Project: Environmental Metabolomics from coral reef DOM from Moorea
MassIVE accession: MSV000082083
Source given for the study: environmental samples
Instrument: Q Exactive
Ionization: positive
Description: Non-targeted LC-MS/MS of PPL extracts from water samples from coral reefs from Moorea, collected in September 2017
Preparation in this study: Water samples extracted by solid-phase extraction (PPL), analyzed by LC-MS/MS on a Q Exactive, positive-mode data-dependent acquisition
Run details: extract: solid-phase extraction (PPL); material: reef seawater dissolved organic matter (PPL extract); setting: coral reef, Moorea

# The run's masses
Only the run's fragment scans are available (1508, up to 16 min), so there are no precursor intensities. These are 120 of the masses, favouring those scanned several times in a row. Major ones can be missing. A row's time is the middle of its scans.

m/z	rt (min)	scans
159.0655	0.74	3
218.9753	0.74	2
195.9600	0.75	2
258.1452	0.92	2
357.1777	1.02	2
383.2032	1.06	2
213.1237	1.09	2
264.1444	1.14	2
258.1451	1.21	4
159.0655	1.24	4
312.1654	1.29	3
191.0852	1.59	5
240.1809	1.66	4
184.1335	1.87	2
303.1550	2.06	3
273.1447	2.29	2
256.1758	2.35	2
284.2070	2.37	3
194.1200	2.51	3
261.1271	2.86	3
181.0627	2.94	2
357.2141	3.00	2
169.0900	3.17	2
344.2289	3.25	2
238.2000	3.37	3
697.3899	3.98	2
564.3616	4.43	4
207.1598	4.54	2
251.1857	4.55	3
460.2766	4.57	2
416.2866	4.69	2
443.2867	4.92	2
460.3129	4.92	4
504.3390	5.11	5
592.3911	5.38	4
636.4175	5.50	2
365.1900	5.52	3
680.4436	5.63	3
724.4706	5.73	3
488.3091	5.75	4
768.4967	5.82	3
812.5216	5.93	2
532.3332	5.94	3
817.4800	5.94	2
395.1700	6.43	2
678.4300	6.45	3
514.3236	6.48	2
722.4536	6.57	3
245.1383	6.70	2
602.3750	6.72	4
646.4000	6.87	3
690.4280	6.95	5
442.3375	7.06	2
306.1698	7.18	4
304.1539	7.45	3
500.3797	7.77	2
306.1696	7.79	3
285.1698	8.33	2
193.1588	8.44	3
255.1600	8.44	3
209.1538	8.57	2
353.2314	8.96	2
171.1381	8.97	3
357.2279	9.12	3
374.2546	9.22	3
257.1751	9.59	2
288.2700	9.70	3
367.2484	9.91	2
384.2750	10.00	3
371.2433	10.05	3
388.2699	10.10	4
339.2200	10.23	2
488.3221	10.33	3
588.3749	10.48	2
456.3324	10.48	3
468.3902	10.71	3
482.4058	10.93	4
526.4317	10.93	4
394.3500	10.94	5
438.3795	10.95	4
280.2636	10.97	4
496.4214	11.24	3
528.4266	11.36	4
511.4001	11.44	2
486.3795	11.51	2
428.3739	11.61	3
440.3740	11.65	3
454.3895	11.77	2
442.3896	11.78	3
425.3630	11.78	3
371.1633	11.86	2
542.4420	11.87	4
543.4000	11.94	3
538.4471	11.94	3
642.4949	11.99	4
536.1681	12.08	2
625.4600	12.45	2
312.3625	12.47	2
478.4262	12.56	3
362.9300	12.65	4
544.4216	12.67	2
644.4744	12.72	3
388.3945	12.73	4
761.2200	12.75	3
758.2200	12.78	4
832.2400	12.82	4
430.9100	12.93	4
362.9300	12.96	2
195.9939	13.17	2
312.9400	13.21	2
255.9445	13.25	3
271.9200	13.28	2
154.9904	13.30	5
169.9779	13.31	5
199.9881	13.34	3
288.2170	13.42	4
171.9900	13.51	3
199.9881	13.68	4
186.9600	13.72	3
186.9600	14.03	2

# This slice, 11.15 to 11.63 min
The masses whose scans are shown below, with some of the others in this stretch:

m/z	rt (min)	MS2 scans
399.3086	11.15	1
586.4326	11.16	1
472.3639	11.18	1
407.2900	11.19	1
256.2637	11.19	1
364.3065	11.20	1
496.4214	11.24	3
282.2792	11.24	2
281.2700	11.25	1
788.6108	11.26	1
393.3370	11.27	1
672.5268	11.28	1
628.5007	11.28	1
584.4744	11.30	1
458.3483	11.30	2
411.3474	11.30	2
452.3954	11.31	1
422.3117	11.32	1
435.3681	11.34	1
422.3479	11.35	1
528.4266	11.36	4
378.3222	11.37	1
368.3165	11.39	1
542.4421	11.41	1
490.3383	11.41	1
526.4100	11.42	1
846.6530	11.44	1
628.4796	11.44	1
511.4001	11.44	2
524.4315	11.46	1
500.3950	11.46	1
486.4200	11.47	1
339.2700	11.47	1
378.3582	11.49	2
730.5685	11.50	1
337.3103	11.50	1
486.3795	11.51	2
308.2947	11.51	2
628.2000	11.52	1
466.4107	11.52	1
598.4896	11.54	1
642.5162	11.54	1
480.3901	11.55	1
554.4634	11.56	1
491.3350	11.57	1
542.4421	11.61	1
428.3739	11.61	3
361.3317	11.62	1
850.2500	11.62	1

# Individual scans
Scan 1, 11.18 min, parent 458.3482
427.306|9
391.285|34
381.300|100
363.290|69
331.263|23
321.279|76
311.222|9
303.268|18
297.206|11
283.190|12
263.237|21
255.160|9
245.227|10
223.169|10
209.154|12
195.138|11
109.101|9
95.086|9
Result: Likely formula C25H44O6 ([M+NH4]+, ion C25H48NO6+). (p = 0.99).
Peaks:
  95.086: C7H11+
  109.101: C8H13+
  195.138: C12H19O2+
  209.154: C13H21O2+
  223.169: C14H23O2+
  245.227: C18H29+
  255.160: C14H23O4+
  263.237: C18H31O+
  283.190: C16H27O4+
  297.206: C17H29O4+
  311.222: C18H31O4+
  321.279: C21H37O2+
  331.263: C22H35O2+
  363.290: C23H39O3+
  381.300: C23H41O4+ (loss of C2H7NO2)
  391.285: C24H39O4+
  427.306: C24H43O6+ (loss of CH5N)

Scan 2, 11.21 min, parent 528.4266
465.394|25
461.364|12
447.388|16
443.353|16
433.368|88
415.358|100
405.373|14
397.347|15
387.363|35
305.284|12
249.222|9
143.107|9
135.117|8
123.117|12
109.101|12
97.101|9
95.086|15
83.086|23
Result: The ion is C30H58NO6+. (p = 1.00). Likely class: Fatty Acyls.
Peaks:
  83.086: C6H11+
  95.086: C7H11+
  97.101: C7H13+
  109.101: C8H13+
  123.117: C9H15+
  135.117: C10H15+
  143.107: C8H15O2+
  249.222: C17H29O+
  305.284: C21H37O+
  387.363: C27H47O+
  397.347: C28H45O+
  405.373: C27H49O2+
  415.358: C28H47O2+
  433.368: C28H49O3+
  443.353: C29H47O3+
  461.364: C29H49O4+
  465.394: C29H53O4+ (loss of CH5NO2)

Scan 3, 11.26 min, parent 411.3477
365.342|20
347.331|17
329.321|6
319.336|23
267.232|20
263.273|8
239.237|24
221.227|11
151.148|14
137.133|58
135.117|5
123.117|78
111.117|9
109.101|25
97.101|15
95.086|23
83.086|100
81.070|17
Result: Likely formula C25H46O4 ([M+H]+, ion C25H47O4+). (p = 0.90).
Peaks:
  81.070: C6H9+
  83.086: C6H11+
  95.086: C7H11+
  97.101: C7H13+
  109.101: C8H13+
  111.117: C8H15+
  123.117: C9H15+
  135.117: C10H15+
  137.133: C10H17+
  151.148: C11H19+
  221.227: C16H29+
  239.237: C16H31O+
  263.273: C19H35+
  267.232: C17H31O2+
  319.336: C23H43+ (loss of C2H4O4)
  329.321: C24H41+
  347.331: C24H43O+ (loss of CH2O2 + H2O)
  365.342: C24H45O2+ (loss of CH2O2)

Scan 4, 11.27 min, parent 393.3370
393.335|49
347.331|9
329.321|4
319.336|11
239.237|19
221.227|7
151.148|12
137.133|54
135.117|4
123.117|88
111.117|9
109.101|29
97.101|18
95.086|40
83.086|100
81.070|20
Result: Elutes with scan 3, and together they fit one molecule, C25H46O4, as [M+H]+ there and [M+H-H2O]+ here. That would make the ion C25H45O3+.
Peaks:
  81.070: C6H9+
  83.086: C6H11+
  95.086: C7H11+
  97.101: C7H13+
  109.101: C8H13+
  111.117: C8H15+
  123.117: C9H15+
  135.117: C10H15+
  137.133: C10H17+
  151.148: C11H19+
  221.227: C16H29+
  239.237: C16H31O+
  319.336: C23H43+ (loss of C2H2O3)
  329.321: C24H41+ (loss of CH2O2 + H2O)
  347.331: C24H43O+ (loss of CH2O2)
  393.335: C25H45O3+ precursor

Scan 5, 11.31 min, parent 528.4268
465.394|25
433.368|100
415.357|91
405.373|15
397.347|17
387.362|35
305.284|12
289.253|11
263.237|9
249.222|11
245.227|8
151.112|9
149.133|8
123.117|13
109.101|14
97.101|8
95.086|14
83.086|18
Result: The ion is C30H58NO6+. (p = 1.00).
Peaks:
  83.086: C6H11+
  95.086: C7H11+
  97.101: C7H13+
  109.101: C8H13+
  123.117: C9H15+
  149.133: C11H17+
  151.112: C10H15O+
  245.227: C18H29+
  249.222: C17H29O+
  263.237: C18H31O+
  289.253: C20H33O+
  305.284: C21H37O+
  387.362: C27H47O+
  397.347: C28H45O+
  405.373: C27H49O2+
  415.357: C28H47O2+
  433.368: C28H49O3+
  465.394: C29H53O4+ (loss of CH5NO2)

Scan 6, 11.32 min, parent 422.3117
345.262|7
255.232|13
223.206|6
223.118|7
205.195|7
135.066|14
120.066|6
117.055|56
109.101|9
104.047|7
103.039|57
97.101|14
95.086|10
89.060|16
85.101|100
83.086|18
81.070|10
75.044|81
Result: Ion formula probably C21H44NO7+. (p = 0.82).
Peaks:
  75.044: C3H7O2+
  81.070: C6H9+
  83.086: C6H11+
  85.101: C6H13+
  89.060: C4H9O2+
  95.086: C7H11+
  97.101: C7H13+
  103.039: C4H7O3+
  109.101: C8H13+
  117.055: C5H9O3+
  135.066: C5H11O4+
  205.195: C15H25+
  223.118: C9H19O6+
  223.206: C15H27O+
  255.232: C16H31O2+

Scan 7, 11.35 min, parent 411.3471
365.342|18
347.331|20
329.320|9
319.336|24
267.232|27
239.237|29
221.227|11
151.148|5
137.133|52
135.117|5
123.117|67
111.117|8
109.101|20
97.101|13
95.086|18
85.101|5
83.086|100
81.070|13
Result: The ion is C25H47O4+. (p = 0.99).
Peaks:
  81.070: C6H9+
  83.086: C6H11+
  85.101: C6H13+
  95.086: C7H11+
  97.101: C7H13+
  109.101: C8H13+
  111.117: C8H15+
  123.117: C9H15+
  135.117: C10H15+
  137.133: C10H17+
  151.148: C11H19+
  221.227: C16H29+
  239.237: C16H31O+
  267.232: C17H31O2+
  319.336: C23H43+ (loss of C2H4O4)
  329.320: C24H41+
  347.331: C24H43O+ (loss of CH2O2 + H2O)
  365.342: C24H45O2+ (loss of CH2O2)

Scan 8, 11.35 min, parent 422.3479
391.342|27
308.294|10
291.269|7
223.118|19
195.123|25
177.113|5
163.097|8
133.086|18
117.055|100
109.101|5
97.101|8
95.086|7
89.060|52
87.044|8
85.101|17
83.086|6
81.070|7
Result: The ion is C22H48NO6+. (p = 1.00).
Peaks:
  81.070: C6H9+
  83.086: C6H11+
  85.101: C6H13+
  87.044: C4H7O2+
  95.086: C7H11+
  97.101: C7H13+
  109.101: C8H13+
  117.055: C5H9O3+
  163.097: C7H15O4+
  195.123: C8H19O5+
  223.118: C9H19O6+
  291.269: C20H35O+
  308.294: C20H38NO+

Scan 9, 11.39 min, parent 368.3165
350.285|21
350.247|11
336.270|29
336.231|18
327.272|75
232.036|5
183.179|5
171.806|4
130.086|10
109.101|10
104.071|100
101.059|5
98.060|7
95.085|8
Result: Likely formula C22H41NO3 ([M+H]+, ion C22H42NO3+).

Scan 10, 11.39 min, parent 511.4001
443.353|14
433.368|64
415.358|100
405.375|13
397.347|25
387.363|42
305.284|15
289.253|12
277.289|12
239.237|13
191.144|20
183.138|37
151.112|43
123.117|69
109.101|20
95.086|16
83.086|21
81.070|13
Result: Likely formula C30H54O6 ([M+H]+, ion C30H55O6+). (p = 0.96).
Peaks:
  81.070: C6H9+
  83.086: C6H11+
  95.086: C7H11+
  109.101: C8H13+
  123.117: C9H15+
  151.112: C10H15O+
  183.138: C11H19O2+
  191.144: C13H19O+
  239.237: C16H31O+
  277.289: C20H37+
  289.253: C20H33O+
  305.284: C21H37O+
  387.363: C27H47O+
  397.347: C28H45O+
  415.358: C28H47O2+
  433.368: C28H49O3+ (loss of C2H6O3)
  443.353: C29H47O3+

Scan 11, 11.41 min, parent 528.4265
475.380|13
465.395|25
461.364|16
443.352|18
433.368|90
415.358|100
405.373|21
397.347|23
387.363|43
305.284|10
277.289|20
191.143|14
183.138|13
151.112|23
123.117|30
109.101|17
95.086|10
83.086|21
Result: The ion is C30H58NO6+. (p = 1.00). Likely class: Fatty Acyls.
Peaks:
  83.086: C6H11+
  95.086: C7H11+
  109.101: C8H13+
  123.117: C9H15+
  151.112: C10H15O+
  183.138: C11H19O2+
  191.143: C13H19O+
  277.289: C20H37+
  305.284: C21H37O+
  387.363: C27H47O+
  397.347: C28H45O+
  405.373: C27H49O2+
  415.358: C28H47O2+
  433.368: C28H49O3+
  443.352: C29H47O3+
  461.364: C29H49O4+
  465.395: C29H53O4+ (loss of CH5NO2)
  475.380: C30H51O4+ (loss of 2 H2O + NH3)

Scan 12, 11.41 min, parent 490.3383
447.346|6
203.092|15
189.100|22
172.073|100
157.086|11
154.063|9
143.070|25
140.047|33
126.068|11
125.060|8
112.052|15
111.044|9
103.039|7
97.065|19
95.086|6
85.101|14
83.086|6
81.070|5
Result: Fragments with one fitting formula: 157.086 C8H13O3+, 143.070 C7H11O3+, 125.060 C7H9O2+, 111.044 C6H7O2+, 103.039 C4H7O3+, 97.065 C6H9O+, 95.086 C7H11+, 85.101 C6H13+, 83.086 C6H11+, 81.070 C6H9+. No confident formula. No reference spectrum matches.

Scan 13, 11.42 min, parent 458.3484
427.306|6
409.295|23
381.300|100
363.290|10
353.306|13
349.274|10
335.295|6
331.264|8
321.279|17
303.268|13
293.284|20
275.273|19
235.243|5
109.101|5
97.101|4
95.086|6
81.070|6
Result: Likely formula C25H44O6 ([M+NH4]+, ion C25H48NO6+). (p = 0.99).
Peaks:
  81.070: C6H9+
  95.086: C7H11+
  97.101: C7H13+
  109.101: C8H13+
  235.243: C17H31+
  275.273: C20H35+
  293.284: C20H37O+
  321.279: C21H37O2+
  331.264: C22H35O2+
  335.295: C22H39O2+
  349.274: C22H37O3+
  353.306: C22H41O3+
  363.290: C23H39O3+
  381.300: C23H41O4+ (loss of C2H7NO2)
  409.295: C24H41O5+
  427.306: C24H43O6+ (loss of CH5N)

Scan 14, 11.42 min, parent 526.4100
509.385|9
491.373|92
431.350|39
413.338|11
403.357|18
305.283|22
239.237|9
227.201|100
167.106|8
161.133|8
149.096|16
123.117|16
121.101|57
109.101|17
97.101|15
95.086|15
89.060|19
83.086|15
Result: Neutral losses: H2O + NH3 to 491.373. Fragments with one fitting formula: 161.133 C12H17+, 149.096 C10H13O+, 123.117 C9H15+, 121.101 C9H13+, 109.101 C8H13+, 97.101 C7H13+, 95.086 C7H11+, 89.060 C4H9O2+, 83.086 C6H11+. Often a marker: 89.060 (polyethylene glycol unit); isomers are possible. Candidate ion formulas, none certain: C30H56NO6+ 0.44. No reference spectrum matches.

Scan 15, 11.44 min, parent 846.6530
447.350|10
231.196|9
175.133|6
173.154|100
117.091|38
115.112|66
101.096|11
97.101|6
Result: Likely formula C43H88O14 ([M+NH4]+, ion C43H92NO14+). (p = 0.84).
Peaks:
  97.101: C7H13+
  101.096: C6H13O+
  115.112: C7H15O+
  117.091: C6H13O2+
  173.154: C10H21O2+
  175.133: C9H19O3+
  231.196: C13H27O3+
  447.350: C31H45NO+•
Ranked candidates for C43H88O14 [M+NH4]+:
  CCCCOCC(C)OCC(C)OCC(C)OCC(C)OCC(C)OCC(C)OCC(C)OCC(C)OCC(C)OCC(C)OCC(C)OCC(C)OCC(C)O (in silico), p=17%
  CCCCOC(C)COC(C)COC(C)COC(C)COC(C)COC(C)COC(C)COC(C)COC(C)COC(C)COC(C)COC(C)COC(C)CO, p=9%
  something else, p=74%

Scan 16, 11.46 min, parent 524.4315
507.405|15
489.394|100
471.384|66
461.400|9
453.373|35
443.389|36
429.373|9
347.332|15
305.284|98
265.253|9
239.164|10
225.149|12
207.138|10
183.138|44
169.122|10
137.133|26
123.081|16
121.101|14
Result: Likely formula C31H54O5 ([M+NH4]+, ion C31H58NO5+). (p = 0.95).
Peaks:
  121.101: C9H13+
  123.081: C8H11O+
  137.133: C10H17+
  169.122: C10H17O2+
  183.138: C11H19O2+
  207.138: C13H19O2+
  225.149: C13H21O3+
  239.164: C14H23O3+
  265.253: C18H33O+
  305.284: C21H37O+
  347.332: C24H43O+
  429.373: C29H49O2+
  443.389: C30H51O2+
  453.373: C31H49O2+
  461.400: C30H53O3+ (loss of CH5NO2)
  471.384: C31H51O3+ (loss of 2 H2O + NH3)
  489.394: C31H53O4+ (loss of H2O + NH3)
  507.405: C31H55O5+ (loss of NH3)

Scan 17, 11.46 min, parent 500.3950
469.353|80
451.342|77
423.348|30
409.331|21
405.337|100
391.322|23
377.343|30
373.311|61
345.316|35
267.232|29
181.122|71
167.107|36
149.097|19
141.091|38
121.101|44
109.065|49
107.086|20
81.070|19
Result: Likely formula C28H50O6 ([M+NH4]+, ion C28H54NO6+). (p = 0.93).
Peaks:
  81.070: C6H9+
  107.086: C8H11+
  109.065: C7H9O+
  121.101: C9H13+
  141.091: C8H13O2+
  149.097: C10H13O+
  167.107: C10H15O2+
  181.122: C11H17O2+
  267.232: C17H31O2+
  373.311: C25H41O2+
  377.343: C25H45O2+
  391.322: C25H43O3+
  405.337: C26H45O3+
  409.331: C25H45O4+ (loss of C3H9NO2)
  423.348: C26H47O4+ (loss of C2H7NO2)
  451.342: C27H47O5+
  469.353: C27H49O6+ (loss of CH5N)

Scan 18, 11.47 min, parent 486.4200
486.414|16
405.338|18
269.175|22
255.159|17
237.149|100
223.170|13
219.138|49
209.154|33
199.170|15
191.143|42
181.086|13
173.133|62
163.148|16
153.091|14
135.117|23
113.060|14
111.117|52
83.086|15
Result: Fragments with one fitting formula: 173.133 C13H17+, 163.148 C12H19+, 135.117 C10H15+, 113.060 C6H9O2+, 111.117 C8H15+, 83.086 C6H11+. No confident formula. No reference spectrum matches.

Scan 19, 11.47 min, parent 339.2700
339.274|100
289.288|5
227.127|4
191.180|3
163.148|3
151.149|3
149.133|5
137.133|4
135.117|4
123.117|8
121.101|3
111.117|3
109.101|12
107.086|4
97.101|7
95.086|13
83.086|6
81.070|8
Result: Fragments with one fitting formula: 163.148 C12H19+, 151.149 C11H19+, 149.133 C11H17+, 137.133 C10H17+, 135.117 C10H15+, 123.117 C9H15+, 121.101 C9H13+, 111.117 C8H15+, 109.101 C8H13+, 107.086 C8H11+, 97.101 C7H13+, 95.086 C7H11+, 83.086 C6H11+, 81.070 C6H9+. No confident formula. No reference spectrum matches.

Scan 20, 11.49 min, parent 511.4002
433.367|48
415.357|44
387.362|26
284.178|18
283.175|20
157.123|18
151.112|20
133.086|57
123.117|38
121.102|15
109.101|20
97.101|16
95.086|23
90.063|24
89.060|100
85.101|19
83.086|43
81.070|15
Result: Likely formula C30H54O6 ([M+H]+, ion C30H55O6+). (p = 0.82).
Peaks:
  81.070: C6H9+
  83.086: C6H11+
  85.101: C6H13+
  95.086: C7H11+
  97.101: C7H13+
  109.101: C8H13+
  121.102: C9H13+
  123.117: C9H15+
  151.112: C10H15O+
  157.123: C9H17O2+
  387.362: C27H47O+
  415.357: C28H47O2+
  433.367: C28H49O3+ (loss of C2H6O3)

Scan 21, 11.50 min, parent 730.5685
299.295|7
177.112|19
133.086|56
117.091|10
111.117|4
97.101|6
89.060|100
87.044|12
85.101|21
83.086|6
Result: [M+NH4]+ of C37H76O12; a weak lead is CCCCCCCCCCCCCCCOCCOCCOCCOCCOCCOCCOCCOCCOCCOCCOCCO or something close to it. (p = 0.52).
Peaks:
  83.086: C6H11+
  85.101: C6H13+
  87.044: C4H7O2+
  89.060: C4H9O2+
  97.101: C7H13+
  111.117: C8H15+
  117.091: C6H13O2+
  133.086: C6H13O3+
  177.112: C8H17O4+
  299.295: C19H39O2+
Ranked candidates for C37H76O12 [M+NH4]+:
  CCCCCCCCCCCCCCCOCCOCCOCCOCCOCCOCCOCCOCCOCCOCCOCCO, p=41%
  something else, p=59%

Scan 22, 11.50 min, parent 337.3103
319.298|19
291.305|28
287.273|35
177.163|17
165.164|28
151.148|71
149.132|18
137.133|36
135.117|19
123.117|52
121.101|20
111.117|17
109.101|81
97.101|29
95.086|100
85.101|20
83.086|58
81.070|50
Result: The ion is C22H41O2+. (p = 1.00).
Peaks:
  81.070: C6H9+
  83.086: C6H11+
  85.101: C6H13+
  95.086: C7H11+
  97.101: C7H13+
  109.101: C8H13+
  111.117: C8H15+
  121.101: C9H13+
  123.117: C9H15+
  135.117: C10H15+
  137.133: C10H17+
  149.132: C11H17+
  151.148: C11H19+
  165.164: C12H21+
  177.163: C13H21+
  291.305: C21H39+ (loss of CH2O2)

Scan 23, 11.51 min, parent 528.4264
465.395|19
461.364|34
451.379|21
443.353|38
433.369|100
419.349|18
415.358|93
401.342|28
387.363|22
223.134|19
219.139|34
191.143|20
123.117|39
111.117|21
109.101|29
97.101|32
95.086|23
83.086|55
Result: The ion is C30H58NO6+. (p = 1.00).
Peaks:
  83.086: C6H11+
  95.086: C7H11+
  97.101: C7H13+
  109.101: C8H13+
  111.117: C8H15+
  123.117: C9H15+
  191.143: C13H19O+
  219.139: C14H19O2+
  223.134: C13H19O3+
  387.363: C27H47O+
  401.342: C27H45O2+
  415.358: C28H47O2+
  433.369: C28H49O3+
  443.353: C29H47O3+
  451.379: C28H51O4+ (loss of C2H7NO2)
  461.364: C29H49O4+
  465.395: C29H53O4+ (loss of CH5NO2)

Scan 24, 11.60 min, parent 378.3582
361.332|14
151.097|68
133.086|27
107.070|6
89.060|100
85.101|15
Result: [M+NH4]+ of C21H44O4; a weak lead is 2-[2-(2-pentadecoxyethoxy)ethoxy]ethanol, CCCCCCCCCCCCCCCOCCOCCOCCO or something close to it. (p = 0.66). Likely class: Organooxygen compounds.
Peaks:
  85.101: C6H13+
  107.070: C4H11O3+
  151.097: C6H15O4+
  361.332: C21H45O4+ (loss of NH3)

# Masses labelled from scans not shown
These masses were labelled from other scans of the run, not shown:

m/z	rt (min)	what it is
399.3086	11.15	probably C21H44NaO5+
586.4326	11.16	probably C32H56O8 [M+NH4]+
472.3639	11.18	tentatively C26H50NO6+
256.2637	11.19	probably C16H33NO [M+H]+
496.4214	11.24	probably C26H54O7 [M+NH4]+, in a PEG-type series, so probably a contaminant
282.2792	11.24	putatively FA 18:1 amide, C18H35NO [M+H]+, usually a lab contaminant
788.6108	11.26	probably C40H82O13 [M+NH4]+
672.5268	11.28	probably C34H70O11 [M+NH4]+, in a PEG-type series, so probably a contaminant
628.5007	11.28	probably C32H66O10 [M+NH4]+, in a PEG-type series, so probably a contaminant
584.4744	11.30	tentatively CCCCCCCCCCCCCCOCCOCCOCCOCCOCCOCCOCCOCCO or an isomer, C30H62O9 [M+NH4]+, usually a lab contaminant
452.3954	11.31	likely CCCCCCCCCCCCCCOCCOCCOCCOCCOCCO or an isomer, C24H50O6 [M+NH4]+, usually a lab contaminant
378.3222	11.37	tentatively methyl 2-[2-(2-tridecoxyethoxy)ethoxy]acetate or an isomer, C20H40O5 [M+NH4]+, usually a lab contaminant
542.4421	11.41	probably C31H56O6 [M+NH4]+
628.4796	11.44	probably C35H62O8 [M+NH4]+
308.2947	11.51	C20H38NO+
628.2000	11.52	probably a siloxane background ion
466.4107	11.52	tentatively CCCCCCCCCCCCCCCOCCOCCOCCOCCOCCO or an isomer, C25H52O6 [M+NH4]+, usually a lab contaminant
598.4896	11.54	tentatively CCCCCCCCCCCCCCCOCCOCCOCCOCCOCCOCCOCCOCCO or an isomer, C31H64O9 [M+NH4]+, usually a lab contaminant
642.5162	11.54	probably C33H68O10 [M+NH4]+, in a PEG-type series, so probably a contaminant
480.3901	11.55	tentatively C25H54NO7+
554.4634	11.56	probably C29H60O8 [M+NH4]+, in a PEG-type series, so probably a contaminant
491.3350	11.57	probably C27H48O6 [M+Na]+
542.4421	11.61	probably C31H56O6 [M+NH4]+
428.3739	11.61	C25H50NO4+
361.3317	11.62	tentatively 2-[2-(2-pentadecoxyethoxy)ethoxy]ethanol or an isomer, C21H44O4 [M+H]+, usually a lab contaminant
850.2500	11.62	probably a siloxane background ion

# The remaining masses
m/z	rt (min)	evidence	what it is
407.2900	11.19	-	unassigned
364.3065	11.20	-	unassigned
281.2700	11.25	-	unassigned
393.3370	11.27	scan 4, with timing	probably [M+H-H2O]+ of the molecule that gives 411.3474 (C25H46O4)
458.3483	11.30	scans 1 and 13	probably C25H44O6 [M+NH4]+
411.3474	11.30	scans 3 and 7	probably C25H46O4 [M+H]+
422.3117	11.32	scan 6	tentatively C21H44NO7+
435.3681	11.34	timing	probably [M+H]+ of the molecule that gives 452.3954 (likely CCCCCCCCCCCCCCOCCOCCOCCOCCOCCO or an isomer), usually a lab contaminant
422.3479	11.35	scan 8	C22H48NO6+
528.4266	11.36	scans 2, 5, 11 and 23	C30H58NO6+
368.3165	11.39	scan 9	probably C22H41NO3 [M+H]+
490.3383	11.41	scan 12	unassigned
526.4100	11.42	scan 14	unassigned
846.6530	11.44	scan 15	probably C43H88O14 [M+NH4]+
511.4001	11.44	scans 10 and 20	probably C30H54O6 [M+H]+
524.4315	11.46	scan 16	probably C31H54O5 [M+NH4]+
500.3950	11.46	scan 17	probably C28H50O6 [M+NH4]+
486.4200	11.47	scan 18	unassigned
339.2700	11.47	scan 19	unassigned
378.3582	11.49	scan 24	tentatively 2-[2-(2-pentadecoxyethoxy)ethoxy]ethanol or an isomer, C21H44O4 [M+NH4]+, usually a lab contaminant
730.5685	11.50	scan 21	tentatively CCCCCCCCCCCCCCCOCCOCCOCCOCCOCCOCCOCCOCCOCCOCCOCCO or an isomer, C37H76O12 [M+NH4]+, usually a lab contaminant
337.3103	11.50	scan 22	C22H41O2+
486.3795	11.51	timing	probably [M+NH4]+ of the molecule that gives 491.3350 (C27H48O6)

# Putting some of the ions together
- At 11.30 min, 2 masses probably come from one molecule, C25H46O4: 411.3474 [M+H]+ and 393.3370 [M+H-H2O]+.
- At 11.31 min, 2 masses probably come from one molecule, likely CCCCCCCCCCCCCCOCCOCCOCCOCCOCCO or an isomer (C24H50O6), usually a lab contaminant: 452.3954 [M+NH4]+ and 435.3681 [M+H]+.
- At 11.57 min, 2 masses probably come from one molecule, C27H48O6: 491.3350 [M+Na]+ and 486.3795 [M+NH4]+.